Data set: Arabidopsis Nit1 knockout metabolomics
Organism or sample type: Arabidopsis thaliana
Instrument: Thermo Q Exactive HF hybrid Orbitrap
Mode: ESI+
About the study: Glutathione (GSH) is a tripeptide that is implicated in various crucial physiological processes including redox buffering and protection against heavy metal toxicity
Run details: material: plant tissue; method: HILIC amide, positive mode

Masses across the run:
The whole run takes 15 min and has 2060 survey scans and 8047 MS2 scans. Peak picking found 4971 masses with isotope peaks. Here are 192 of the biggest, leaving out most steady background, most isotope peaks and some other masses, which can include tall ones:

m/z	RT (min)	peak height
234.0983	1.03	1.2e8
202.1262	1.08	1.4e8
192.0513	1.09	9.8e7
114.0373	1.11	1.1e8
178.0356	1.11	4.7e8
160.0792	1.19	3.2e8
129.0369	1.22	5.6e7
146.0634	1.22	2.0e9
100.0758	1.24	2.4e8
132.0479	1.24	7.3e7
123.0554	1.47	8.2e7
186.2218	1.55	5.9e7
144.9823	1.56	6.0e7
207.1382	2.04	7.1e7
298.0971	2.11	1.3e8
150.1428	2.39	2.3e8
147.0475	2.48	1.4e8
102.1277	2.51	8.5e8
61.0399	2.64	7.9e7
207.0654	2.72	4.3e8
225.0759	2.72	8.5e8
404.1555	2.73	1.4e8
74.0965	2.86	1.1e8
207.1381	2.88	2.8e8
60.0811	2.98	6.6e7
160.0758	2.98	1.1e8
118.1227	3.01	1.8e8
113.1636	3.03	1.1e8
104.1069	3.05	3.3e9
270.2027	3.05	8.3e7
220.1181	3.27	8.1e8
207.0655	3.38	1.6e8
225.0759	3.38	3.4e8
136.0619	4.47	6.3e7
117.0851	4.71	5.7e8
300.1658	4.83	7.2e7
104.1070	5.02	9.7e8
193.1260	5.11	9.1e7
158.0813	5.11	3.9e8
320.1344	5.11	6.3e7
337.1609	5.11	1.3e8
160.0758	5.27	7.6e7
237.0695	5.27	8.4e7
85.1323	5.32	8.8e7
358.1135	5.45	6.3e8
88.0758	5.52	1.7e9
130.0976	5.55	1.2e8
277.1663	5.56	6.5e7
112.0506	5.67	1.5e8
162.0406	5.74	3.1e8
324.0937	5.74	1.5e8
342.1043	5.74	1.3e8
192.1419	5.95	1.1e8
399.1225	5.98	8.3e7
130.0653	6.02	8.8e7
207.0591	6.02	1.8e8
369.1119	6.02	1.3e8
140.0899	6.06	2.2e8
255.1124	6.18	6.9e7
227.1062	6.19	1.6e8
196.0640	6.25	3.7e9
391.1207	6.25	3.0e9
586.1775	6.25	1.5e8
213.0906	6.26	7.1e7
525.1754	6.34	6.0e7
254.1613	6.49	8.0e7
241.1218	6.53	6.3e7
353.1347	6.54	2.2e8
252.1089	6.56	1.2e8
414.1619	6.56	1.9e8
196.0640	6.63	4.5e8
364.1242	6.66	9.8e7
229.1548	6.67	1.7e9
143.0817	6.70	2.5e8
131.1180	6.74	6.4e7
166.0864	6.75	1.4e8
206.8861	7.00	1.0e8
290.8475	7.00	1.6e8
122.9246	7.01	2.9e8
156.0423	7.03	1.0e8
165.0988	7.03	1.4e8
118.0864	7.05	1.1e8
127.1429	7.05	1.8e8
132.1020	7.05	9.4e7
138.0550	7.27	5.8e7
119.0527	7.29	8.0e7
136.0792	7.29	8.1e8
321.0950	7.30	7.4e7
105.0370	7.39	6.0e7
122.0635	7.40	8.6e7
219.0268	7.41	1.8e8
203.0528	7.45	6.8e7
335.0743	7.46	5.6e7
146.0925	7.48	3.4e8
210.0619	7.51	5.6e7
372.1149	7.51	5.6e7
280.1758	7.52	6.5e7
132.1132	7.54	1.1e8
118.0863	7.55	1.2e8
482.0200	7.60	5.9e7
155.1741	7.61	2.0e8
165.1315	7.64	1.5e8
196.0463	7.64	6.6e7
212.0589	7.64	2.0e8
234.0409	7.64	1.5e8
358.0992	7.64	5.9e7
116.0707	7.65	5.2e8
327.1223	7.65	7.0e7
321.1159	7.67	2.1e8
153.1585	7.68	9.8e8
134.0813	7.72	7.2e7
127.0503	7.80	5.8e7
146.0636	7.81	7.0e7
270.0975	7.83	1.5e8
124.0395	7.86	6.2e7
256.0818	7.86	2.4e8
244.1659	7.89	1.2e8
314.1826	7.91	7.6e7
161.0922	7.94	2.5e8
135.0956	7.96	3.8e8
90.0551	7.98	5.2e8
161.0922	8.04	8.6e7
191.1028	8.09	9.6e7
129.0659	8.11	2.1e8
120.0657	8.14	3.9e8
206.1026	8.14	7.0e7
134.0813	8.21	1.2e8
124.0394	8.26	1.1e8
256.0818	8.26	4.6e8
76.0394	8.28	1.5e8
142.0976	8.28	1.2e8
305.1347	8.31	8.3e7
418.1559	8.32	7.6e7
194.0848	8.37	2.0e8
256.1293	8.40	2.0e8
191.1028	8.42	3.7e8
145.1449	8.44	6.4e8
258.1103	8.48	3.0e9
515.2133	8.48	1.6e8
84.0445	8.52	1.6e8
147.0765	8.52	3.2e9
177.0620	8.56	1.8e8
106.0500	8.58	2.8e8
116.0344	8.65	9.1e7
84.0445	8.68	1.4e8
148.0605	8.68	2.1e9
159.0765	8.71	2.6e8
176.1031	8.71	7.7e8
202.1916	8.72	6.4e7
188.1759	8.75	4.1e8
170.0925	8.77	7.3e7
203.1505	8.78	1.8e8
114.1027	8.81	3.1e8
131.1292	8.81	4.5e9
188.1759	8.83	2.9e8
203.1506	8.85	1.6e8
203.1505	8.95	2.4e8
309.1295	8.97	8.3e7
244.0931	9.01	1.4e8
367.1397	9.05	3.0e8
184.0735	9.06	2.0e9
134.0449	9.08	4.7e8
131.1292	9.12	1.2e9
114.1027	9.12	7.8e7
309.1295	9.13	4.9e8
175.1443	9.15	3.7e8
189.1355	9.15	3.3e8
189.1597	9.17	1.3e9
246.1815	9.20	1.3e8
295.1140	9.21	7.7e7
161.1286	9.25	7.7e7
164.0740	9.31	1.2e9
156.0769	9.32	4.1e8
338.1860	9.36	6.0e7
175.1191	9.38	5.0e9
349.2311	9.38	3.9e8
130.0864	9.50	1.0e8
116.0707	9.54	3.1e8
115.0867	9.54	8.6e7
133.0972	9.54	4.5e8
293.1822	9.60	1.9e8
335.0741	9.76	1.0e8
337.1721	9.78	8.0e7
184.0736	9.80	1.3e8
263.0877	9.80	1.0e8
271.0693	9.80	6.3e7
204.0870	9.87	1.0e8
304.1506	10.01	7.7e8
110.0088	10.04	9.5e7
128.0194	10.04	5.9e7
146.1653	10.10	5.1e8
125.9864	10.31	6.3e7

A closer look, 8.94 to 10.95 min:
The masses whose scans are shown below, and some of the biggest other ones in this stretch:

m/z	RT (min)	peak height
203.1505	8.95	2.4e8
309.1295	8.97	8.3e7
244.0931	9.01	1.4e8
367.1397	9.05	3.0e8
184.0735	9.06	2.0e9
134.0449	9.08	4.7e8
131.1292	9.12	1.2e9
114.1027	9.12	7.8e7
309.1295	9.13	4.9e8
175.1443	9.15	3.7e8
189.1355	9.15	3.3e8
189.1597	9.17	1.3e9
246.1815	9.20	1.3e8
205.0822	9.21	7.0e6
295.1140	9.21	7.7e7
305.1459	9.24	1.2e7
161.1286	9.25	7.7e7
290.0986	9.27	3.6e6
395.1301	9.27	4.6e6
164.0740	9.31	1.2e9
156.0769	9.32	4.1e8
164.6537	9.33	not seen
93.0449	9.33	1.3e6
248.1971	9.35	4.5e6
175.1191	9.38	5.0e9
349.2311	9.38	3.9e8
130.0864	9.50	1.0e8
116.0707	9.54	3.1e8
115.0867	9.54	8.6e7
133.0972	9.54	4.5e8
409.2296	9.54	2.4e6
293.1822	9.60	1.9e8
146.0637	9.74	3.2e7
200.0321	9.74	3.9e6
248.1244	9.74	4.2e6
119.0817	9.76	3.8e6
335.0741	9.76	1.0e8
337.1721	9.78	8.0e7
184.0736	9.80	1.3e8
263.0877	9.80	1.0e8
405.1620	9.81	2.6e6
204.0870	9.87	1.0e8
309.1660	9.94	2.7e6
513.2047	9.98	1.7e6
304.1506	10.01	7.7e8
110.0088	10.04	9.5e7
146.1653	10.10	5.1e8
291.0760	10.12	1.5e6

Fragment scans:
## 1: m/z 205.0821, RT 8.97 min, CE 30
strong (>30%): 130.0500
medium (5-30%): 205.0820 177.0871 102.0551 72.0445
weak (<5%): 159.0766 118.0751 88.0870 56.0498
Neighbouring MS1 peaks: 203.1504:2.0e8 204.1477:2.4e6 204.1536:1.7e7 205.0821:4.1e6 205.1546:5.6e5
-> Likely formula C7H12N2O5 ([M+H]+, ion C7H13N2O5+). Likely class: Carboxylic acids and derivatives.
Chance of each structure for C7H12N2O5 [M+H]+: glycyl-glutamate, NCC(=O)NC(CCC(=O)O)C(=O)O (8%) | Glutamylglycine, NC(CCC(=O)NCC(=O)O)C(=O)O (5%) | something else (87%)
Peak formulas, by exact mass: 205.0820 C7H13N2O5+ (precursor) | 177.0871 C6H13N2O4+ | 130.0500 C5H8NO3+ | 102.0551 C4H8NO2+ | 72.0445 C3H6NO+

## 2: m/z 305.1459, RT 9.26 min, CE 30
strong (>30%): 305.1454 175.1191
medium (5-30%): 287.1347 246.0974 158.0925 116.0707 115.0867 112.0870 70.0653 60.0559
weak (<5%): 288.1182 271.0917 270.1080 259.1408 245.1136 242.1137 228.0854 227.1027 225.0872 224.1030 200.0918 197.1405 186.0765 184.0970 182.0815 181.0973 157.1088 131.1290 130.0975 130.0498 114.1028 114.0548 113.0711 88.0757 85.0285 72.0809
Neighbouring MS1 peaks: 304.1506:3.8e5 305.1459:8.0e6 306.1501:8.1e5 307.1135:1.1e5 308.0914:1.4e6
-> Likely formula C11H20N4O6 ([M+H]+, ion C11H21N4O6+).
Peak formulas, by exact mass: 305.1454 C11H21N4O6+ (precursor) | 287.1347 C11H19N4O5+ | 270.1080 C11H16N3O5+ | 259.1408 C10H19N4O4+ | 246.0974 C10H16NO6+ | 242.1137 C10H16N3O4+ | 227.1027 C10H15N2O4+ | 224.1030 C10H14N3O3+ | 197.1405 C9H17N4O+ | 186.0765 C8H12NO4+ | 184.0970 C9H14NO3+ | 181.0973 C9H13N2O2+ | 175.1191 C6H15N4O2+ | 158.0925 C6H12N3O2+ | 130.0975 C5H12N3O+ | 130.0498 C5H8NO3+ | 116.0707 C5H10NO2+ | 115.0867 C5H11N2O+ | 114.1028 C5H12N3+ | 113.0711 C5H9N2O+ | 112.0870 C5H10N3+ | 72.0809 C4H10N+ | 70.0653 C4H8N+

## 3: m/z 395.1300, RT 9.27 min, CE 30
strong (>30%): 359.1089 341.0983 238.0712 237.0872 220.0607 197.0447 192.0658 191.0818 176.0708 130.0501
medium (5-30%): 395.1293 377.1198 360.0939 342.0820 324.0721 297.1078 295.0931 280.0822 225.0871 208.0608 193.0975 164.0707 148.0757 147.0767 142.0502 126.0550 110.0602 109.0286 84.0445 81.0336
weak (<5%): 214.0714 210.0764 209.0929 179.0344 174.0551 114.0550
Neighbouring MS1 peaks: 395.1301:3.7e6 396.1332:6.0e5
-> Likely formula C14H22N2O11 ([M+H]+, ion C14H23N2O11+). Likely class: Carboxylic acids and derivatives.
Peak formulas, by exact mass: 395.1293 C14H23N2O11+ (precursor) | 377.1198 C14H21N2O10+ | 360.0939 C14H18NO10+ | 359.1089 C14H19N2O9+ | 342.0820 C14H16NO9+ | 341.0983 C14H17N2O8+ | 324.0721 C14H14NO8+ | 297.1078 C13H17N2O6+ | 295.0931 C13H15N2O6+ | 280.0822 C13H14NO6+ | 238.0712 C11H12NO5+ | 237.0872 C11H13N2O4+ | 225.0871 C10H13N2O4+ | 220.0607 C11H10NO4+ | 214.0714 C9H12NO5+ | 210.0764 C10H12NO4+ | 209.0929 C10H13N2O3+ | 208.0608 C10H10NO4+ | 197.0447 C9H9O5+ | 193.0975 C10H13N2O2+ | 192.0658 C10H10NO3+ | 191.0818 C10H11N2O2+ | 179.0344 C9H7O4+ | 176.0708 C10H10NO2+ | 174.0551 C10H8NO2+ | 164.0707 C9H10NO2+ | 148.0757 C9H10NO+ | 147.0767 C5H11N2O3+ | 142.0502 C6H8NO3+ | 130.0501 C5H8NO3+ | 126.0550 C6H8NO2+ | 114.0550 C5H8NO2+ | 110.0602 C6H8NO+ | 109.0286 C6H5O2+ | 84.0445 C4H6NO+ | 81.0336 C5H5O+

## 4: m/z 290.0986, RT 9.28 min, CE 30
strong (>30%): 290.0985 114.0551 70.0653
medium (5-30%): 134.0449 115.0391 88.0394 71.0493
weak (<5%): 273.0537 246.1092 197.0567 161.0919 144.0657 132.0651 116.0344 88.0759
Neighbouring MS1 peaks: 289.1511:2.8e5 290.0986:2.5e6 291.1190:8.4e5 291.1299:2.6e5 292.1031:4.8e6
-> Best formula C10H15N3O7 as [M+H]+; not identified further.
Peak formulas, by exact mass: 290.0985 C10H16N3O7+ (precursor) | 134.0449 C4H8NO4+ | 115.0391 C5H7O3+ | 114.0551 C5H8NO2+ | 88.0759 C4H10NO+ | 88.0394 C3H6NO2+ | 71.0493 C4H7O+ | 70.0653 C4H8N+

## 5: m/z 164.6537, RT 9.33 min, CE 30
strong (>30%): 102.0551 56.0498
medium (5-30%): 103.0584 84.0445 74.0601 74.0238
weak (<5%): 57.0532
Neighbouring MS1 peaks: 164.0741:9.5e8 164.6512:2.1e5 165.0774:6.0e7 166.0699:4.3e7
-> Unassigned. The spectrum may be mixed.

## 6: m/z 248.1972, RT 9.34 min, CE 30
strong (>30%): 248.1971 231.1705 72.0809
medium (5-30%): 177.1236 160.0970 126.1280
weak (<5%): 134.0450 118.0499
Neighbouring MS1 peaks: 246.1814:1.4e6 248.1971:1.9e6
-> Likely formula C11H25N3O3 ([M+H]+, ion C11H26N3O3+). Likely class: Carboximidic acids and derivatives.
Chance of each structure for C11H25N3O3 [M+H]+: NCCCCNCCCCNC(=O)C(O)CO (in silico) (12%) | something else (88%)
Peak formulas, by exact mass: 248.1971 C11H26N3O3+ (precursor) | 231.1705 C11H23N2O3+ | 177.1236 C7H17N2O3+ | 160.0970 C7H14NO3+ | 126.1280 C8H16N+ | 72.0809 C4H10N+

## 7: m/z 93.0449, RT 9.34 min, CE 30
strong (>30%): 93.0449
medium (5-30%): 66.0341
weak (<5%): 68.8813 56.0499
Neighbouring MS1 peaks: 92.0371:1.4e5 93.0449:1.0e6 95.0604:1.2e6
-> Composition C5H5N2+; not identified further.
Peak formulas, by exact mass: 93.0449 C5H5N2+ (precursor) | 66.0341 C4H4N+

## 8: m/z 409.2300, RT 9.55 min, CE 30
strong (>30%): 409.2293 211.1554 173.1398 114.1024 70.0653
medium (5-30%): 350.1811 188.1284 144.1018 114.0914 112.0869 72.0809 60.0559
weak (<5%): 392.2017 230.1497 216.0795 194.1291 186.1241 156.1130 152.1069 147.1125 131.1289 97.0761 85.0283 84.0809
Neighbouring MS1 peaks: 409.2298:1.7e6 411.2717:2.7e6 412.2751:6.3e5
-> The ion is best explained as C16H33N4O8+.
Peak formulas, by exact mass: 409.2293 C16H33N4O8+ (precursor) | 350.1811 C15H28NO8+ | 211.1554 C10H19N4O+ | 194.1291 C10H16N3O+ | 188.1284 C9H18NO3+ | 173.1398 C7H17N4O+ | 152.1069 C9H14NO+ | 144.1018 C7H14NO2+ | 114.1024 C5H12N3+ | 114.0914 C6H12NO+ | 112.0869 C5H10N3+ | 97.0761 C5H9N2+ | 84.0809 C5H10N+ | 72.0809 C4H10N+ | 70.0653 C4H8N+

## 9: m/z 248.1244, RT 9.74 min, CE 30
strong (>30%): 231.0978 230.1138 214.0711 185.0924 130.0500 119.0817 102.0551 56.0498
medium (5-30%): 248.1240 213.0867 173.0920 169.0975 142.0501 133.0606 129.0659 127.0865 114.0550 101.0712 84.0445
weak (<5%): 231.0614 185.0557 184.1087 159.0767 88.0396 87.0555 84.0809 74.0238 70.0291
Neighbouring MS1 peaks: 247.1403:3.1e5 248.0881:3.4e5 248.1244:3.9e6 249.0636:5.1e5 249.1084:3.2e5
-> Likely formula C9H17N3O5 ([M+H]+, ion C9H18N3O5+). Likely class: Carboxylic acids and derivatives.
Peak formulas, by exact mass: 248.1240 C9H18N3O5+ (precursor) | 231.0978 C9H15N2O5+ | 230.1138 C9H16N3O4+ | 213.0867 C9H13N2O4+ | 185.0924 C8H13N2O3+ | 185.0557 C7H9N2O4+ | 173.0920 C7H13N2O3+ | 169.0975 C8H13N2O2+ | 159.0767 C6H11N2O3+ | 142.0501 C6H8NO3+ | 133.0606 C4H9N2O3+ | 130.0500 C5H8NO3+ | 129.0659 C5H9N2O2+ | 127.0865 C6H11N2O+ | 119.0817 C4H11N2O2+ | 114.0550 C5H8NO2+ | 102.0551 C4H8NO2+ | 101.0712 C4H9N2O+ | 88.0396 C3H6NO2+ | 87.0555 C3H7N2O+ | 84.0445 C4H6NO+ | 56.0498 C3H6N+

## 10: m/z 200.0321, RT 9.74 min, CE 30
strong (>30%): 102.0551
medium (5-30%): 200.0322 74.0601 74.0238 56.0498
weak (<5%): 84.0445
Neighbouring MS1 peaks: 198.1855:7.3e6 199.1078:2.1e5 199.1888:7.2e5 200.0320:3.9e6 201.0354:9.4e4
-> Composition C4H11NO6P+; not identified further. Likely class: Carboxylic acids and derivatives.
Peak formulas, by exact mass: 200.0322 C4H11NO6P+ (precursor) | 102.0551 C4H8NO2+ | 84.0445 C4H6NO+ | 74.0601 C3H8NO+ | 74.0238 C2H4NO2+ | 56.0498 C3H6N+

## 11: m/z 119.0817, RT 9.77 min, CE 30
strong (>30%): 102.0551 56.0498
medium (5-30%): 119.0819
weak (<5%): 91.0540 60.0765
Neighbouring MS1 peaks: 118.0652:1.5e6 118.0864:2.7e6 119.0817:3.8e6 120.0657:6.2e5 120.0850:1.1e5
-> Elutes with scan 9, whose fragments include this mass, so it may be a piece broken off in the ion source. Without that clue: Composition C4H11N2O2+; not identified further. Likely class: Carboxylic acids and derivatives.
Chance of each structure for C4H10N2O2 [M+H]+: N-(2-Aminoethyl)glycine, NCCNCC(=O)O (18%) | 2,4-Diaminobutyric acid, NCCC(N)C(=O)O (13%) | something else (69%)
Peak formulas, by exact mass: 119.0819 C4H11N2O2+ (precursor) | 102.0551 C4H8NO2+ | 56.0498 C3H6N+

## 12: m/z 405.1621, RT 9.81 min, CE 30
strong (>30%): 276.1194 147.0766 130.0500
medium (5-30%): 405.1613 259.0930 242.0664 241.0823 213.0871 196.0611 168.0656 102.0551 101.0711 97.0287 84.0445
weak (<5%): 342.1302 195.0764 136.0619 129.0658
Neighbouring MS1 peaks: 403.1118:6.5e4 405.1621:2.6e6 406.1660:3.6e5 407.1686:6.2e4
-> Likely formula C15H24N4O9 ([M+H]+, ion C15H25N4O9+).
Chance of each structure for C15H24N4O9 [M+H]+: NC(=O)CCC(NC(=O)CCC(NC(=O)CCC(N)C(=O)O)C(=O)O)C(=O)O (44%) | something else (56%)
Peak formulas, by exact mass: 405.1613 C15H25N4O9+ (precursor) | 276.1194 C10H18N3O6+ | 259.0930 C10H15N2O6+ | 242.0664 C10H12NO6+ | 241.0823 C10H13N2O5+ | 213.0871 C9H13N2O4+ | 196.0611 C9H10NO4+ | 168.0656 C8H10NO3+ | 147.0766 C5H11N2O3+ | 130.0500 C5H8NO3+ | 102.0551 C4H8NO2+ | 101.0711 C4H9N2O+ | 97.0287 C5H5O2+ | 84.0445 C4H6NO+

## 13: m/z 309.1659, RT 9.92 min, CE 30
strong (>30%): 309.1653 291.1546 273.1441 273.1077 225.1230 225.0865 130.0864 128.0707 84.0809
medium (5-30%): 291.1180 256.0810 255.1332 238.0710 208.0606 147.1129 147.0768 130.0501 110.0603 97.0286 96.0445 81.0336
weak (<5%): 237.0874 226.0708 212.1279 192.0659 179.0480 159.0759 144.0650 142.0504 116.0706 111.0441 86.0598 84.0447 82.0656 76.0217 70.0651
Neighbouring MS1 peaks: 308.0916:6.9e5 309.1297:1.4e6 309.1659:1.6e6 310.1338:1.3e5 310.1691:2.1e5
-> Likely formula C12H24N2O7 ([M+H]+, ion C12H25N2O7+).
Chance of each structure for C12H24N2O7 [M+H]+: fructosyl-lysine, NC(CCCCNCC(=O)C(O)C(O)C(O)CO)C(=O)O (27%) | e-Fructoselysine, NC(CCCCNCC1(O)OC(CO)C(O)C1O)C(=O)O (4%) | something else (69%)
Peak formulas, by exact mass: 309.1653 C12H25N2O7+ (precursor) | 291.1546 C12H23N2O6+ | 273.1441 C12H21N2O5+ | 255.1332 C12H19N2O4+ | 225.1230 C11H17N2O3+ | 225.0865 C10H13N2O4+ | 147.1129 C6H15N2O2+ | 147.0768 C5H11N2O3+ | 130.0864 C6H12NO2+ | 130.0501 C5H8NO3+ | 128.0707 C6H10NO2+ | 116.0706 C5H10NO2+ | 111.0441 C6H7O2+ | 110.0603 C6H8NO+ | 97.0286 C5H5O2+ | 96.0445 C5H6NO+ | 84.0809 C5H10N+ | 84.0447 C4H6NO+ | 82.0656 C5H8N+ | 81.0336 C5H5O+

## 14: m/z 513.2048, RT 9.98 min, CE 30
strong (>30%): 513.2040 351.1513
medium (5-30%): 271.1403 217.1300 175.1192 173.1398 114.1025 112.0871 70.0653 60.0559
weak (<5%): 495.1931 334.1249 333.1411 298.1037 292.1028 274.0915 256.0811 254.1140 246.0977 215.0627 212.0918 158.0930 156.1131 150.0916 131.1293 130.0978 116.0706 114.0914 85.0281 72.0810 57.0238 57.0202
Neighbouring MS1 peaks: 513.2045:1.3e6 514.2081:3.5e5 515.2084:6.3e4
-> Likely formula C18H32N4O13 ([M+H]+, ion C18H33N4O13+).
Peak formulas, by exact mass: 513.2040 C18H33N4O13+ (precursor) | 495.1931 C18H31N4O12+ | 351.1513 C12H23N4O8+ | 334.1249 C12H20N3O8+ | 333.1411 C12H21N4O7+ | 274.0915 C11H16NO7+ | 271.1403 C11H19N4O4+ | 256.0811 C11H14NO6+ | 254.1140 C11H16N3O4+ | 246.0977 C10H16NO6+ | 217.1300 C8H17N4O3+ | 175.1192 C6H15N4O2+ | 173.1398 C7H17N4O+ | 158.0930 C6H12N3O2+ | 150.0916 C9H12NO+ | 131.1293 C5H15N4+ | 130.0978 C5H12N3O+ | 116.0706 C5H10NO2+ | 114.1025 C5H12N3+ | 114.0914 C6H12NO+ | 112.0871 C5H10N3+ | 72.0810 C4H10N+ | 70.0653 C4H8N+

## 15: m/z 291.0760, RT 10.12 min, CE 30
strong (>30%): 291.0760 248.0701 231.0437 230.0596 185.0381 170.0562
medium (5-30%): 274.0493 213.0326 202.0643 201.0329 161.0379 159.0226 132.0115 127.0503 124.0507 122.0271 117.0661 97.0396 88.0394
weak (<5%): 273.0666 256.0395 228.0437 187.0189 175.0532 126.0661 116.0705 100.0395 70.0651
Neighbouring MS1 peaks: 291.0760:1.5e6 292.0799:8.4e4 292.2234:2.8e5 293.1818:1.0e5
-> Likely formula C9H14N4O5S ([M+H]+, ion C9H15N4O5S+). Likely class: Carboxylic acids and derivatives.
Peak formulas, by exact mass: 291.0760 C9H15N4O5S+ (precursor) | 274.0493 C9H12N3O5S+ | 256.0395 C9H10N3O4S+ | 248.0701 C8H14N3O4S+ | 231.0437 C8H11N2O4S+ | 230.0596 C8H12N3O3S+ | 228.0437 C8H10N3O3S+ | 213.0326 C8H9N2O3S+ | 202.0643 C7H12N3O2S+ | 201.0329 C7H9N2O3S+ | 185.0381 C7H9N2O2S+ | 170.0562 C6H8N3O3+ | 161.0379 C5H9N2O2S+ | 159.0226 C5H7N2O2S+ | 132.0115 C4H6NO2S+ | 127.0503 C5H7N2O2+ | 124.0507 C5H6N3O+ | 122.0271 C3H8NO2S+ | 117.0661 C4H9N2O2+ | 116.0705 C5H10NO2+ | 97.0396 C4H5N2O+ | 88.0394 C3H6NO2+

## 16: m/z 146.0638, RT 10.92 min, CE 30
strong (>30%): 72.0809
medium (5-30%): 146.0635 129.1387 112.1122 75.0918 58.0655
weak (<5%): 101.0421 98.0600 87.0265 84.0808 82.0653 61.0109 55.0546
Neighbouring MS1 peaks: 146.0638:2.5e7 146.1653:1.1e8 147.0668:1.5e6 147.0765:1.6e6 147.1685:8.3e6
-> Likely formula C6H11NOS ([M+H]+, ion C6H12NOS+).
Chance of each structure for C6H11NOS [M+H]+: 2-propan-2-yl-1,3-thiazolidin-4-one, CC(C)C1NC(=O)CS1 (12%) | 6,6-dimethylthiomorpholin-3-one, CC1(C)CNC(=O)CS1 (5%) | 2-propyl-1,3-thiazolidin-4-one, CCCC1NC(=O)CS1 (4%) | something else (79%)
Peak formulas, by exact mass: 146.0635 C6H12NOS+ (precursor) | 72.0809 C4H10N+ | 61.0109 C2H5S+ | 58.0655 C3H8N+ | 55.0546 C4H7+

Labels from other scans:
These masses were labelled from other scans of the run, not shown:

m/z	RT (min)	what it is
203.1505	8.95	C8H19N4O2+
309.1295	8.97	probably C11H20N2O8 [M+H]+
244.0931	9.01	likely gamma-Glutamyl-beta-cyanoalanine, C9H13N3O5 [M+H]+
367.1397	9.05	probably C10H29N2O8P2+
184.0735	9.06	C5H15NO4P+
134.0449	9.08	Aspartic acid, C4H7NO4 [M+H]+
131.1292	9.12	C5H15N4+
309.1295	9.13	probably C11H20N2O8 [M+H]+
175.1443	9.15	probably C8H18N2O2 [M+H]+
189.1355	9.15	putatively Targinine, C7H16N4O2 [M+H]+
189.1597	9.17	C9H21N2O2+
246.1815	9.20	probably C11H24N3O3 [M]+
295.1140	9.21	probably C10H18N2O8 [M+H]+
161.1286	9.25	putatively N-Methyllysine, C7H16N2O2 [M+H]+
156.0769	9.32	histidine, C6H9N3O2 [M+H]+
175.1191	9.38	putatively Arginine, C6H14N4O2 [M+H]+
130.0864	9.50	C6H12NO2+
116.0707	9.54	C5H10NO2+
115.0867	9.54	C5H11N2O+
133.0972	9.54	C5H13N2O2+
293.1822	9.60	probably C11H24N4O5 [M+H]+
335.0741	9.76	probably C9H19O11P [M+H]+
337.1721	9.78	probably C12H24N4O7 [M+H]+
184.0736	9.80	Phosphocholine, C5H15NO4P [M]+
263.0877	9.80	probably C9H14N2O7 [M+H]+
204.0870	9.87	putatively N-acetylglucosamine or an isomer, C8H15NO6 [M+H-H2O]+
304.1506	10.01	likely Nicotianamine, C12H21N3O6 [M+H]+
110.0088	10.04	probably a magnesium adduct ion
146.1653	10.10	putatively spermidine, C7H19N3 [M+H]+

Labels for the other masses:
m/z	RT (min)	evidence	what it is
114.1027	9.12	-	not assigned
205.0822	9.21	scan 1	probably C7H12N2O5 [M+H]+
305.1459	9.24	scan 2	probably C11H20N4O6 [M+H]+
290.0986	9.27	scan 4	probably C10H15N3O7 [M+H]+
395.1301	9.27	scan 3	probably C14H22N2O11 [M+H]+
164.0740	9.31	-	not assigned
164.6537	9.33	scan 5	not assigned
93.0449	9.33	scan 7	C5H5N2+
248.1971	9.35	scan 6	probably C11H25N3O3 [M+H]+
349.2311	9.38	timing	probably [2M+H]+ of the molecule that gives 175.1191 (putatively Arginine)
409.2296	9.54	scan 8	C16H33N4O8+
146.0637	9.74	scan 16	probably C6H11NOS [M+H]+
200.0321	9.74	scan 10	C4H11NO6P+
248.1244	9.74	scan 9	probably C9H17N3O5 [M+H]+
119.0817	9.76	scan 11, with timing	C4H11N2O2+, probably an in-source fragment of the molecule that gives 248.1244 (C9H17N3O5)
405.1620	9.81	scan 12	probably C15H24N4O9 [M+H]+
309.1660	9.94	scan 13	probably C12H24N2O7 [M+H]+
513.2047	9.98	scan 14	probably C18H32N4O13 [M+H]+
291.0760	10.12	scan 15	probably C9H14N4O5S [M+H]+

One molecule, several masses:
- At 9.38 min, 2 masses probably come from one molecule, putatively Arginine (C6H14N4O2): 175.1191 [M+H]+ and 349.2311 [2M+H]+.
- At 9.74 min, 2 masses probably come from one molecule, C9H17N3O5: 248.1244 [M+H]+ and 119.0817 fragment.